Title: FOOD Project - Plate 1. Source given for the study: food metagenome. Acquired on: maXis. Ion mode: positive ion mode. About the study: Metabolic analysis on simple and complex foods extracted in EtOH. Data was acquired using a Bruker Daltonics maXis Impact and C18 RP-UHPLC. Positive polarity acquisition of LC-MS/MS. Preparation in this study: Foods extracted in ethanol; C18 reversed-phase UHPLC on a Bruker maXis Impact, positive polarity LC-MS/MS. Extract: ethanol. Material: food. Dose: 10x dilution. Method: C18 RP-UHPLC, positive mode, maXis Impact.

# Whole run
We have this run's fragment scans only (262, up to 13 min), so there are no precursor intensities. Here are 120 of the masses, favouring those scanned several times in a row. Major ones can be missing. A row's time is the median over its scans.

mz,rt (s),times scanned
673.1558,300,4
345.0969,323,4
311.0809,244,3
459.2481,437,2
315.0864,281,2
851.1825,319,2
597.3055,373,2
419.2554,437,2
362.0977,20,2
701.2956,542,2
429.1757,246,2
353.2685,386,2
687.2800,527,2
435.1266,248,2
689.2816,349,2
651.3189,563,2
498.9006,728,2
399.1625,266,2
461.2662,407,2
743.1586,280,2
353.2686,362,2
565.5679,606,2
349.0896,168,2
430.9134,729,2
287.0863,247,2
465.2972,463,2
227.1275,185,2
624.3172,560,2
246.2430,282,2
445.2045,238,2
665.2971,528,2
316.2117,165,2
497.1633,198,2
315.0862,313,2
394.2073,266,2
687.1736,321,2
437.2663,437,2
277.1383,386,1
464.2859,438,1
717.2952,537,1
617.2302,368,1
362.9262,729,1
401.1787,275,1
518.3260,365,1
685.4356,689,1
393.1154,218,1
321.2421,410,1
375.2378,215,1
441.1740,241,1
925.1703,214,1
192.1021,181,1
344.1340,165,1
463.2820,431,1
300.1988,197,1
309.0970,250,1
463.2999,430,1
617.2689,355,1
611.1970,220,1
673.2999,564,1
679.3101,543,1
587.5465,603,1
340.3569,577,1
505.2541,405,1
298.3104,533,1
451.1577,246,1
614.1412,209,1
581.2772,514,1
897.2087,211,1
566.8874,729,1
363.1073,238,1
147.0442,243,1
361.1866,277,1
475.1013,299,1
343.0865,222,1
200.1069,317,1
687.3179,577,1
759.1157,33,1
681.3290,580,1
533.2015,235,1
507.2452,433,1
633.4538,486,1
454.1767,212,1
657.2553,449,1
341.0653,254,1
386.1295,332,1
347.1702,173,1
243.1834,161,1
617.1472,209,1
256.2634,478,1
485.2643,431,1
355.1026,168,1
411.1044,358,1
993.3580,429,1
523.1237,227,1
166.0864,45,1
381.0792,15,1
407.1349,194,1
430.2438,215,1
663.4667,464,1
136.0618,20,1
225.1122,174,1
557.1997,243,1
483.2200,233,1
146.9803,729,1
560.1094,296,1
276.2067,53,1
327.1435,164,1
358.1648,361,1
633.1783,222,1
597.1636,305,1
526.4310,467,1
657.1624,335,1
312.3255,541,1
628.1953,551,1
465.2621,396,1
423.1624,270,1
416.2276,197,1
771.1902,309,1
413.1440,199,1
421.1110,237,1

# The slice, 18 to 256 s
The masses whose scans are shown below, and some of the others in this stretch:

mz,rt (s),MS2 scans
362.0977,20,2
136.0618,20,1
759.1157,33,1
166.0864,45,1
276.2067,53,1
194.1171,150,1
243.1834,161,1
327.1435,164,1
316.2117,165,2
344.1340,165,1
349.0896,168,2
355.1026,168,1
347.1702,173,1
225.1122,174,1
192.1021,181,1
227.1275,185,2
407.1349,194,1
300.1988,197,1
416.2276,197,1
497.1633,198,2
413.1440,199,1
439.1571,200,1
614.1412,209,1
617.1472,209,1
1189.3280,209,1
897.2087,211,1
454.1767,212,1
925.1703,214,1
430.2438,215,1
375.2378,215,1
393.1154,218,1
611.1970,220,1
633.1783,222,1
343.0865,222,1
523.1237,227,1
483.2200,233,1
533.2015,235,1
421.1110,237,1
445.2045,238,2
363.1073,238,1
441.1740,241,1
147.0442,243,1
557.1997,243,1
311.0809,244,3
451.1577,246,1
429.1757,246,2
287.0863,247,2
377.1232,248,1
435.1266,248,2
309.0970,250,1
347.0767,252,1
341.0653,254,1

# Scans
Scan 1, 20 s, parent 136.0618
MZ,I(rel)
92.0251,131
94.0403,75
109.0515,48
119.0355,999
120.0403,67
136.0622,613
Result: Composition C5H6N5+; not identified further. Confidence 1.00.
Annotated peaks:
- 92.0251: C4H2N3+ loss of CH4N2
- 94.0403: C4H4N3+ loss of CH2N2
- 109.0515: C4H5N4+ loss of HCN
- 119.0355: C5H3N4+ loss of NH3
- 136.0622: precursor

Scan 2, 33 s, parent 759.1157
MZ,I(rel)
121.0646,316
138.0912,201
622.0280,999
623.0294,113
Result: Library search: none. No formula scored well. Fragments with one fitting formula: 138.0912 C8H12NO+, 121.0646 C8H9O+.

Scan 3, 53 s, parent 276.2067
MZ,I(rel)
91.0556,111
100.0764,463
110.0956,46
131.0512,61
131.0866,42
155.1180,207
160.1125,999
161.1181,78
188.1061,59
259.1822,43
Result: Likely formula C16H25N3O ([M+H]+, ion C16H26N3O+). Confidence 0.89.
Annotated peaks:
- 100.0764: C5H10NO+ loss of C11H16N2
- 110.0956: C7H12N+ loss of C9H14N2O
- 155.1180: C8H15N2O+ loss of C8H11N
- 160.1125: C11H14N+ loss of C5H12N2O

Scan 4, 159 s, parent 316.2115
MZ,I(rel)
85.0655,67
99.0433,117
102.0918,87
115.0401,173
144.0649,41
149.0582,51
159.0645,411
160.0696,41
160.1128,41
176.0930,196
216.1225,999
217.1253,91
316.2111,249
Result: [M+H]+ of C16H29NO5; best candidate, uncertain: COC(=O)CCC(=O)OCCN1C(C)(C)CC(O)CC1(C)C. Confidence 0.64.
Annotated peaks:
- 85.0655: C5H9O+
- 99.0433: C5H7O2+
- 102.0918: C5H12NO+
- 144.0649: C6H10NO3+ loss of C10H20O2
- 159.0645: C7H11O4+ loss of C9H19NO
- 160.1128: C11H14N+
- 216.1225: C10H18NO4+ loss of C6H12O
- 316.2111: precursor
Chance of each structure for C16H29NO5 [M+H]+:
- 0.64 COC(=O)CCC(=O)OCCN1C(C)(C)CC(O)CC1(C)C
- 0.06 C=C(CC(=O)OC)OOCCN1C(C)(C)CC(O)CC1(C)C
- 0.03 COC(=O)CCC(=O)OCCN1C(C)(C)CCC(O)C1(C)C
- 0.27 not listed

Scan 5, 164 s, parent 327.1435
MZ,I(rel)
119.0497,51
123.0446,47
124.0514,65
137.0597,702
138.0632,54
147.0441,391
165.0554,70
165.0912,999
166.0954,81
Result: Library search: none. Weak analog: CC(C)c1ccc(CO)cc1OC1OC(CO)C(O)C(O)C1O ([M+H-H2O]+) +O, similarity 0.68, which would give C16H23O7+. No formula scored well. Precursor loses C6H10O5 to 165.0912. Fragments with one fitting formula: 165.0912 C10H13O2+.

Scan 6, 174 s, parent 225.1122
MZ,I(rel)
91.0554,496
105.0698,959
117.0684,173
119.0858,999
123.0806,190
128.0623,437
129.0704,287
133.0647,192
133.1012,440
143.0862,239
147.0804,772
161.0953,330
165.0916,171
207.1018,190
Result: Likely formula C12H16O4 ([M+H]+, ion C12H17O4+). Confidence 0.74.
Annotated peaks:
- 105.0698: C8H9+ loss of C4H8O4
- 119.0858: C9H11+ loss of C3H6O4
- 123.0806: C8H11O+ loss of C4H6O3
- 128.0623: C10H8+•
- 129.0704: C10H9+
- 133.0647: C9H9O+ loss of C3H8O3
- 133.1012: C10H13+ loss of C2H4O4
- 143.0862: C11H11+
- 147.0804: C10H11O+ loss of C2H6O3
- 161.0953: C11H13O+ loss of CH2O2 + H2O
- 165.0916: C10H13O2+ loss of C2H4O2
- 207.1018: C12H15O3+ loss of H2O

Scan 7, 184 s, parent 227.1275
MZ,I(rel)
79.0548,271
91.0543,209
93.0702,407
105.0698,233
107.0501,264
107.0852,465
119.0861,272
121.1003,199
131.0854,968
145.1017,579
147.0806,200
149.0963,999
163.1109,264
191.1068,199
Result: [M+H]+ of 12-hydroxyjasmonic acid (C12H18O4); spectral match. O=C(O)CC1CCC(=O)C1CC=CCCO.
Annotated peaks:
- 79.0548: C6H7+ loss of C6H12O4
- 91.0543: C7H7+ loss of C5H12O4
- 93.0702: C7H9+ loss of C5H10O4
- 105.0698: C8H9+ loss of C4H10O4
- 107.0501: C7H7O+ loss of C5H12O3
- 107.0852: C8H11+ loss of C4H8O4
- 119.0861: C9H11+ loss of C3H8O4
- 121.1003: C9H13+ loss of C3H6O4
- 131.0854: C10H11+
- 145.1017: C11H13+
- 147.0806: C10H11O+
- 149.0963: C10H13O+ loss of C2H6O3
- 163.1109: C11H15O+ loss of CH2O2 + H2O
- 191.1068: C12H15O2+ loss of 2 H2O

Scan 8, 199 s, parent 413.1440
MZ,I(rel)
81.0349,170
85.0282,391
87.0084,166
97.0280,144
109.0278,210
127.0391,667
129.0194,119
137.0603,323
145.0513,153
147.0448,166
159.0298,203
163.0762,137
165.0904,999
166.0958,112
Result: Likely formula C19H24O10 ([M+H]+, ion C19H25O10+). Confidence 0.91.
Annotated peaks:
- 85.0282: C4H5O2+
- 87.0084: C3H3O3+
- 97.0280: C5H5O2+
- 109.0278: C6H5O2+
- 127.0391: C6H7O3+
- 137.0603: C8H9O2+
- 147.0448: C9H7O2+
- 159.0298: C6H7O5+
- 163.0762: C10H11O2+
- 165.0904: C10H13O2+
Chance of each structure for C19H24O10 [M+H]+:
- 0.15 C=CCc1ccc(OC2OC(COC(=O)CC(=O)O)C(O)C(O)C2O)c(OC)c1
- 0.85 not listed

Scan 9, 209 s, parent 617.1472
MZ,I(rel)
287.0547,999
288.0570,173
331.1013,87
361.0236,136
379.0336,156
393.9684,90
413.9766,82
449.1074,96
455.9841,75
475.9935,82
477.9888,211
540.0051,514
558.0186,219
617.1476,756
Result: Likely formula C27H30O15 ([M+Na]+, ion C27H30NaO15+).

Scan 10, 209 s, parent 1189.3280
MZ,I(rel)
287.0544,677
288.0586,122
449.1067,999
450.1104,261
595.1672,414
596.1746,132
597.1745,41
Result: Composition C54H61O30+; not identified further. Confidence 0.98. Class: Flavonoids.
Annotated peaks:
- 287.0544: C15H11O6+
- 449.1067: C21H21O11+

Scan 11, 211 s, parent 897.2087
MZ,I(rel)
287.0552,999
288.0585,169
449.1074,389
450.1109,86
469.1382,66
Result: Composition C42H41O22+; not identified further. Confidence 0.94.
Annotated peaks:
- 287.0552: C15H11O6+
- 449.1074: C21H21O11+

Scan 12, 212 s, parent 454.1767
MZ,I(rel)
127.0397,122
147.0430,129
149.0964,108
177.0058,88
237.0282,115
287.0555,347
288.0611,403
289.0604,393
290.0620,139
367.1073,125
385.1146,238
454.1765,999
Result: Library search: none. No formula scored well. Fragments with one fitting formula: 149.0964 C10H13O+, 127.0397 C6H7O3+.

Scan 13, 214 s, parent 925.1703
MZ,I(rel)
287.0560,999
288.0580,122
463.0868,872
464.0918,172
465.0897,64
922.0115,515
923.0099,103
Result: Composition C42H37O24+; not identified further. Confidence 0.98. Class: Flavonoids.
Annotated peaks:
- 287.0560: C15H11O6+
- 463.0868: C21H19O12+

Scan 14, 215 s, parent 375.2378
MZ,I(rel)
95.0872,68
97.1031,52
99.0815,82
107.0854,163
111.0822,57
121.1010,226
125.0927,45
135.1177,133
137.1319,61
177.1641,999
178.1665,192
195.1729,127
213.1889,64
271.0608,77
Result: Neutral formula C19H34O7 ([M+H]+); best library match Linarionoside B, SMILES CC1=C(CCC(C)OC2OC(CO)C(O)C(O)C2O)C(C)(C)CC(O)C1. Regioisomers cannot be ruled out by MS2.
Annotated peaks:
- 99.0815: C6H11O+
- 107.0854: C8H11+
- 121.1010: C9H13+
- 135.1177: C10H15+
- 137.1319: C10H17+
- 177.1641: C13H21+ loss of C6H14O7

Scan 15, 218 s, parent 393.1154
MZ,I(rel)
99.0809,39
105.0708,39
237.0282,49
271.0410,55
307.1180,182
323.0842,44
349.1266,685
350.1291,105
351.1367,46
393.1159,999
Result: Likely formula C17H22O9 ([M+Na]+, ion C17H22NaO9+). Confidence 0.97. Class: Organooxygen compounds.
Annotated peaks:
- 99.0809: C6H11O+
- 105.0708: C8H9+
- 307.1180: C16H19O6+ loss of CH3NaO3
- 349.1266: C16H22NaO7+ loss of CO2
- 393.1159: precursor
Chance of each structure for C17H22O9 [M+Na]+:
- 0.16 O=C(O)CC(=O)OCC1OC(OCCc2ccccc2)C(O)C(O)C1O (in silico)
- 0.84 not listed

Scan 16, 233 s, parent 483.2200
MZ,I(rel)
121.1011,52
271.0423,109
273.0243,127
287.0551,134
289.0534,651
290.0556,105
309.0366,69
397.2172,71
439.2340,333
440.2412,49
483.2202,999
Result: Ion formula probably C22H36NaO10+. Another ion of the same compound would help confirm this. Confidence 0.77.
Annotated peaks:
- 121.1011: C9H13+
- 271.0423: C9H12NaO8+
- 273.0243: C10H9O9+
- 289.0534: C9H14NaO9+ loss of C13H22O
- 483.2202: precursor

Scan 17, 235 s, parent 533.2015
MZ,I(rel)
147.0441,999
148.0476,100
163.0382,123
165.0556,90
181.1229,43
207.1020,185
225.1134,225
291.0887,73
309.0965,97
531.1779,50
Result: Ion formula probably C27H33O11+. Confidence 0.89.
Annotated peaks:
- 147.0441: C9H7O2+
- 163.0382: C9H7O3+
- 165.0556: C9H9O3+
- 181.1229: C11H17O2+
- 207.1020: C12H15O3+
- 309.0965: C15H17O7+

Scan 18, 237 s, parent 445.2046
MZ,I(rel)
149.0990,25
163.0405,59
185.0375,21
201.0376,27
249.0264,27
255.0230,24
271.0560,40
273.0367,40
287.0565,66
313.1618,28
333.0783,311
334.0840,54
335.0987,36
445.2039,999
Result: Tentatively 1-Octen-3-yl primeveroside, C=CC(CCCCC)OC1OC(COC2OCC(O)C(O)C2O)C(O)C(O)C1O or a related isomer (C19H34O10, [M+Na]+). A better scan would help confirm this. Confidence 0.59.
Annotated peaks:
- 201.0376: C6H10NaO6+
- 313.1618: C14H26NaO6+ loss of C5H8O4
- 333.0783: C11H18NaO10+ loss of C8H16
- 445.2039: precursor
Chance of each structure for C19H34O10 [M+Na]+:
- 0.30 1-Octen-3-yl primeveroside, C=CC(CCCCC)OC1OC(COC2OCC(O)C(O)C2O)C(O)C(O)C1O
- 0.70 not listed

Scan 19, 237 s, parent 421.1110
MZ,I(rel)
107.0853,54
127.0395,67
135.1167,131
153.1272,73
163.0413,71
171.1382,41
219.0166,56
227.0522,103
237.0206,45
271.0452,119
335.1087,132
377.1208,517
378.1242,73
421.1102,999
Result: Likely formula C18H22O10 ([M+Na]+, ion C18H22NaO10+). Confidence 0.91.
Annotated peaks:
- 107.0853: C8H11+
- 127.0395: C6H7O3+
- 135.1167: C10H15+
- 153.1272: C10H17O+
- 171.1382: C10H19O2+
- 227.0522: C8H12NaO6+ loss of C10H10O4
- 271.0452: C11H11O8+ loss of C7H11NaO2
- 377.1208: C17H22NaO8+ loss of CO2
- 421.1102: precursor

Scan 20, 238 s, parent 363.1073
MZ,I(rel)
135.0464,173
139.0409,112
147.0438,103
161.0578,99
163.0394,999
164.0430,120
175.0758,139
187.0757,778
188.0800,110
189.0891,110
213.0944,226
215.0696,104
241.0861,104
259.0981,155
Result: Likely formula C18H18O8 ([M+H]+, ion C18H19O8+). Confidence 0.89.
Annotated peaks:
- 147.0438: C9H7O2+
- 163.0394: C9H7O3+
- 175.0758: C11H11O2+ loss of C7H8O6
- 187.0757: C12H11O2+ loss of C6H8O6
- 215.0696: C13H11O3+ loss of C5H8O5
- 241.0861: C15H13O3+ loss of C3H6O5

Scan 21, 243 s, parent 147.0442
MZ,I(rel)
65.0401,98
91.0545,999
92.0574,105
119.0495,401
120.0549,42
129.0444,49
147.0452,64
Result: Composition C9H7O2+; not identified further. Confidence 1.00.
Annotated peaks:
- 91.0545: C7H7+ loss of C2O2
- 119.0495: C8H7O+ loss of CO
- 147.0452: precursor

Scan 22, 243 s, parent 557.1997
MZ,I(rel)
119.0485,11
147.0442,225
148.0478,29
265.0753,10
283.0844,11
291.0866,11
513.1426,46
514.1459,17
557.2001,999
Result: Likely formula C27H34O11 ([M+Na]+, ion C27H34NaO11+). Confidence 0.72.
Annotated peaks:
- 119.0485: C8H7O+
- 147.0442: C9H7O2+
- 291.0866: C15H15O6+
- 557.2001: precursor
Chance of each structure for C27H34O11 [M+Na]+:
- 0.14 O=C(O)CC1CCC(=O)C1CC=CCCOC1OC(COC(=O)C=Cc2ccc(O)cc2)C(O)C(O)C1O (in silico)
- 0.86 not listed

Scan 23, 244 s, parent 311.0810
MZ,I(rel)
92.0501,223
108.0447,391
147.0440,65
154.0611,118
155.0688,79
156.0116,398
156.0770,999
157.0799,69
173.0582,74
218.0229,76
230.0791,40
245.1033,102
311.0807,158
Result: [M+H]+ of C12H14N4O4S, probably Sulfadimethoxine, COc1cc(NS(=O)(=O)c2ccc(N)cc2)nc(OC)n1. Confidence 0.79. Class: Benzene and substituted derivatives.
Annotated peaks:
- 92.0501: C6H6N+ from *c1ccc(N)cc1
- 108.0447: C6H6NO+
- 147.0440: C9H7O2+ loss of C3H8N4O2S
- 154.0611: C6H8N3O2+ from *Nc1cc(OC)nc(OC)n1
- 156.0116: C6H6NO2S+ from *S(=O)(=O)c1ccc(N)cc1
- 156.0770: C6H10N3O2+ from *Nc1cc(OC)nc(OC)n1
- 218.0229: C6H8N3O4S+ from *S(=O)(=O)Nc1cc(OC)nc(OC)n1
- 245.1033: C12H13N4O2+ loss of H2O2S
- 311.0807: precursor
Chance of each structure for C12H14N4O4S [M+H]+:
- 0.79 Sulfadimethoxine, COc1cc(NS(=O)(=O)c2ccc(N)cc2)nc(OC)n1
- 0.09 sulphamoprine, COc1cc(OC)nc(NS(=O)(=O)c2ccc(N)cc2)n1
- 0.05 Sulfadoxine, COc1ncnc(NS(=O)(=O)c2ccc(N)cc2)c1OC
- 0.07 not listed

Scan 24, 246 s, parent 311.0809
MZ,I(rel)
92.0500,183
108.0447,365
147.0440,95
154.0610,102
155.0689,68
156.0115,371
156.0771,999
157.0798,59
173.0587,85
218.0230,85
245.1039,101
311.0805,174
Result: [M+H]+ of C12H14N4O4S, probably Sulfadimethoxine, COc1cc(NS(=O)(=O)c2ccc(N)cc2)nc(OC)n1. Confidence 0.79. Class: Benzene and substituted derivatives.
Annotated peaks:
- 92.0500: C6H6N+ from *c1ccc(N)cc1
- 108.0447: C6H6NO+
- 147.0440: C9H7O2+ loss of C3H8N4O2S
- 154.0610: C6H8N3O2+ from *Nc1cc(OC)nc(OC)n1
- 156.0115: C6H6NO2S+ from *S(=O)(=O)c1ccc(N)cc1
- 156.0771: C6H10N3O2+ from *Nc1cc(OC)nc(OC)n1
- 218.0230: C6H8N3O4S+ from *S(=O)(=O)Nc1cc(OC)nc(OC)n1
- 245.1039: C12H13N4O2+ loss of H2O2S
- 311.0805: precursor
Chance of each structure for C12H14N4O4S [M+H]+:
- 0.79 Sulfadimethoxine, COc1cc(NS(=O)(=O)c2ccc(N)cc2)nc(OC)n1
- 0.09 sulphamoprine, COc1cc(OC)nc(NS(=O)(=O)c2ccc(N)cc2)n1
- 0.05 Sulfadoxine, COc1ncnc(NS(=O)(=O)c2ccc(N)cc2)c1OC
- 0.07 not listed

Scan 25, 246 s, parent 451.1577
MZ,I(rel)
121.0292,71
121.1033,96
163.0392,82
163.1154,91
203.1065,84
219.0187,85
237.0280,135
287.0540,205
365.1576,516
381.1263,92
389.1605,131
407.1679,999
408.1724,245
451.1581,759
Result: Likely formula C20H28O10 ([M+Na]+, ion C20H28NaO10+). Confidence 0.88.
Annotated peaks:
- 121.0292: C7H5O2+
- 163.0392: C9H7O3+
- 203.1065: C13H15O2+
- 365.1576: C17H26NaO7+ loss of C3H2O3
- 407.1679: C19H28NaO8+ loss of CO2
- 451.1581: precursor

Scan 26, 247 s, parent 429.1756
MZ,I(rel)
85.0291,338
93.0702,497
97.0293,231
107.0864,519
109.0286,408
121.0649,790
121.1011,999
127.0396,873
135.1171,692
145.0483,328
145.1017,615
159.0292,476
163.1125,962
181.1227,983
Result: Comes out with scan 25, and the two masses fit one molecule, C20H28O10, as [M+Na]+ there and [M+H]+ here. That would make the ion C20H29O10+.
Annotated peaks:
- 85.0291: C4H5O2+
- 93.0702: C7H9+
- 97.0293: C5H5O2+
- 107.0864: C8H11+
- 109.0286: C6H5O2+
- 121.0649: C8H9O+
- 121.1011: C9H13+
- 127.0396: C6H7O3+
- 135.1171: C10H15+
- 145.1017: C11H13+
- 159.0292: C6H7O5+
- 163.1125: C11H15O+
- 181.1227: C11H17O2+

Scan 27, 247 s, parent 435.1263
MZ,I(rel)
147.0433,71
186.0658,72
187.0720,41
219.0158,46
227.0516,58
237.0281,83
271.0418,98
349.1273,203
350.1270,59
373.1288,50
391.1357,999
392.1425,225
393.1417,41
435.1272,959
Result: Likely formula C19H24O10 ([M+Na]+, ion C19H24NaO10+). Confidence 0.98.
Annotated peaks:
- 147.0433: C9H7O2+
- 271.0418: C9H12NaO8+ loss of C10H12O2
- 391.1357: C18H24NaO8+ loss of CO2
- 435.1272: precursor
Chance of each structure for C19H24O10 [M+Na]+:
- 0.34 C=CCc1ccc(OC2OC(COC(=O)CC(=O)O)C(O)C(O)C2O)c(OC)c1
- 0.66 not listed

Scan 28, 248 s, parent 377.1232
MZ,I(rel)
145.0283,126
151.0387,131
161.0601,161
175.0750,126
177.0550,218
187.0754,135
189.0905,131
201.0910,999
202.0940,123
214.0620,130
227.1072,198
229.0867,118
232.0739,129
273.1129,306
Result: Likely formula C19H20O8 ([M+H]+, ion C19H21O8+). Confidence 0.77.
Annotated peaks:
- 145.0283: C9H5O2+
- 151.0387: C8H7O3+
- 161.0601: C10H9O2+
- 175.0750: C11H11O2+
- 177.0550: C10H9O3+
- 187.0754: C12H11O2+ loss of C7H10O6
- 189.0905: C12H13O2+ loss of C7H8O6
- 201.0910: C13H13O2+ loss of C6H8O6
- 214.0620: C13H10O3+•
- 227.1072: C15H15O2+ loss of C4H6O6
- 229.0867: C14H13O3+ loss of C5H8O5
- 232.0739: C13H12O4+•
- 273.1129: C16H17O4+ loss of C3H4O4

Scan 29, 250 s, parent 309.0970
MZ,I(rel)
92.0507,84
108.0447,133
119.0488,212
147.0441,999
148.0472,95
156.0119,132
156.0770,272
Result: Ion formula probably C15H17O7+. Confidence 0.82.
Annotated peaks:
- 119.0488: C8H7O+ loss of C7H10O6
- 147.0441: C9H7O2+ loss of C6H10O5

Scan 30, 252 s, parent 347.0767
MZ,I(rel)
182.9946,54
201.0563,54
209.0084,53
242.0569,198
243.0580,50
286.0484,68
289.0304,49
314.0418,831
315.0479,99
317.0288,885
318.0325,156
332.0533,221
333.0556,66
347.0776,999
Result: [M+H]+ of C17H14O8; probably COc1c(O)c(OC)c2oc(-c3ccc(O)c(O)c3)cc(=O)c2c1O or a near isomer. Confidence 0.89. Class: Flavonoids.
Annotated peaks:
- 209.0084: C9H5O6+ loss of C8H10O2
- 242.0569: C14H10O4+•
- 314.0418: C16H10O7+•
- 317.0288: C15H9O8+ loss of C2H6
- 332.0533: C16H12O8+•
- 347.0776: precursor

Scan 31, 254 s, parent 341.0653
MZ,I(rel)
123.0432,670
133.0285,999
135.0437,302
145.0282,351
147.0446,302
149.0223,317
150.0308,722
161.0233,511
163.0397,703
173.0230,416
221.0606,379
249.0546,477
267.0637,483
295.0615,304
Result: Likely formula C18H12O7 ([M+H]+, ion C18H13O7+). Confidence 0.94.
Annotated peaks:
- 133.0285: C8H5O2+
- 135.0437: C8H7O2+
- 145.0282: C9H5O2+ loss of C9H8O5
- 147.0446: C9H7O2+ loss of C9H6O5
- 150.0308: C8H6O3+•
- 161.0233: C9H5O3+ loss of C9H8O4
- 163.0397: C9H7O3+ loss of C9H6O4
- 221.0606: C15H9O2+ loss of C3H4O5
- 249.0546: C16H9O3+ loss of C2H4O4
Chance of each structure for C18H12O7 [M+H]+:
- 0.41 O=C1OC(=Cc2ccc(O)c(O)c2)C(O)=C(c2ccc(O)cc2)C1=O
- 0.03 O=C(O)C=Cc1ccc2c(c1)OC(=Cc1ccc(O)c(O)c1)C(=O)O2 (in silico)
- 0.56 not listed

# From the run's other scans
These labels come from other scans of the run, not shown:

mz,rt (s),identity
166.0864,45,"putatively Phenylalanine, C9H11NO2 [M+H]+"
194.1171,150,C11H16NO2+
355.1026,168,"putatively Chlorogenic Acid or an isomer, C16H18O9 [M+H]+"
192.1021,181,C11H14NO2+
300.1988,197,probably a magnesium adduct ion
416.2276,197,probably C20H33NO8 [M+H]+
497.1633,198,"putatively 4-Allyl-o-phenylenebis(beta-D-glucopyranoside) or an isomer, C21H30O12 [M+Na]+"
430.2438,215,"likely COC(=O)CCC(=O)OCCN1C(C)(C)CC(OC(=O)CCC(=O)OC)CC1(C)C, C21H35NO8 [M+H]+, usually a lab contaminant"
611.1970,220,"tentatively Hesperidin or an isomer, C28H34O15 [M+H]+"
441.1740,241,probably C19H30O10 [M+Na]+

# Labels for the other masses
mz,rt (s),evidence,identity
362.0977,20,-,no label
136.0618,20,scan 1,C5H6N5+
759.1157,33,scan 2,no label
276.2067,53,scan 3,probably C16H25N3O [M+H]+
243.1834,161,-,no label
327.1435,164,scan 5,no label
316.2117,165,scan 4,"tentatively COC(=O)CCC(=O)OCCN1C(C)(C)CC(O)CC1(C)C, C16H29NO5 [M+H]+, usually a lab contaminant"
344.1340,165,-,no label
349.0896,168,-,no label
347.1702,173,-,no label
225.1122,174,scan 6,probably C12H16O4 [M+H]+
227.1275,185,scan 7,"putatively 12-hydroxyjasmonic acid, C12H18O4 [M+H]+"
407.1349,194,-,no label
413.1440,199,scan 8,probably C19H24O10 [M+H]+
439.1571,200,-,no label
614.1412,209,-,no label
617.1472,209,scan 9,probably C27H30O15 [M+Na]+
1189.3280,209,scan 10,C54H61O30+
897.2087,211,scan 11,C42H41O22+
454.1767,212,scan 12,no label
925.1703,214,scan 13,C42H37O24+
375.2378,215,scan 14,"putatively Linarionoside B or an isomer, C19H34O7 [M+H]+"
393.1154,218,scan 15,probably C17H22O9 [M+Na]+
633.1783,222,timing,probably [M+Na]+ of the molecule that gives 611.1970 (tentatively Hesperidin or an isomer)
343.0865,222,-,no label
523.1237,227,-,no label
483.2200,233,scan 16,tentatively C22H36NaO10+
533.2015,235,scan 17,tentatively C27H33O11+
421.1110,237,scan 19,probably C18H22O10 [M+Na]+
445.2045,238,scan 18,"tentatively 1-Octen-3-yl primeveroside or an isomer, C19H34O10 [M+Na]+"
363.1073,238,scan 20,probably C18H18O8 [M+H]+
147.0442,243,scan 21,C9H7O2+
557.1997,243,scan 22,probably C27H34O11 [M+Na]+
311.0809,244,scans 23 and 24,"likely Sulfadimethoxine, C12H14N4O4S [M+H]+, often an added standard"
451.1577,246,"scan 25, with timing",probably [M+Na]+ of the molecule that gives 429.1757 (C20H28O10)
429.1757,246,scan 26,probably C20H28O10 [M+H]+
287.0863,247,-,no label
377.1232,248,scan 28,probably C19H20O8 [M+H]+
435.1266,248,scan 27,probably C19H24O10 [M+Na]+
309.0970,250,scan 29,tentatively C15H17O7+
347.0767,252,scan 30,"likely COc1c(O)c(OC)c2oc(-c3ccc(O)c(O)c3)cc(=O)c2c1O or an isomer, C17H14O8 [M+H]+"
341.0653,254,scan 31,probably C18H12O7 [M+H]+

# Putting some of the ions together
- At 220 s, 2 masses probably come from one molecule, tentatively Hesperidin or an isomer (C28H34O15): 611.1970 [M+H]+ and 633.1783 [M+Na]+.
- At 246 s, 2 masses probably come from one molecule, C20H28O10: 429.1757 [M+H]+ and 451.1577 [M+Na]+.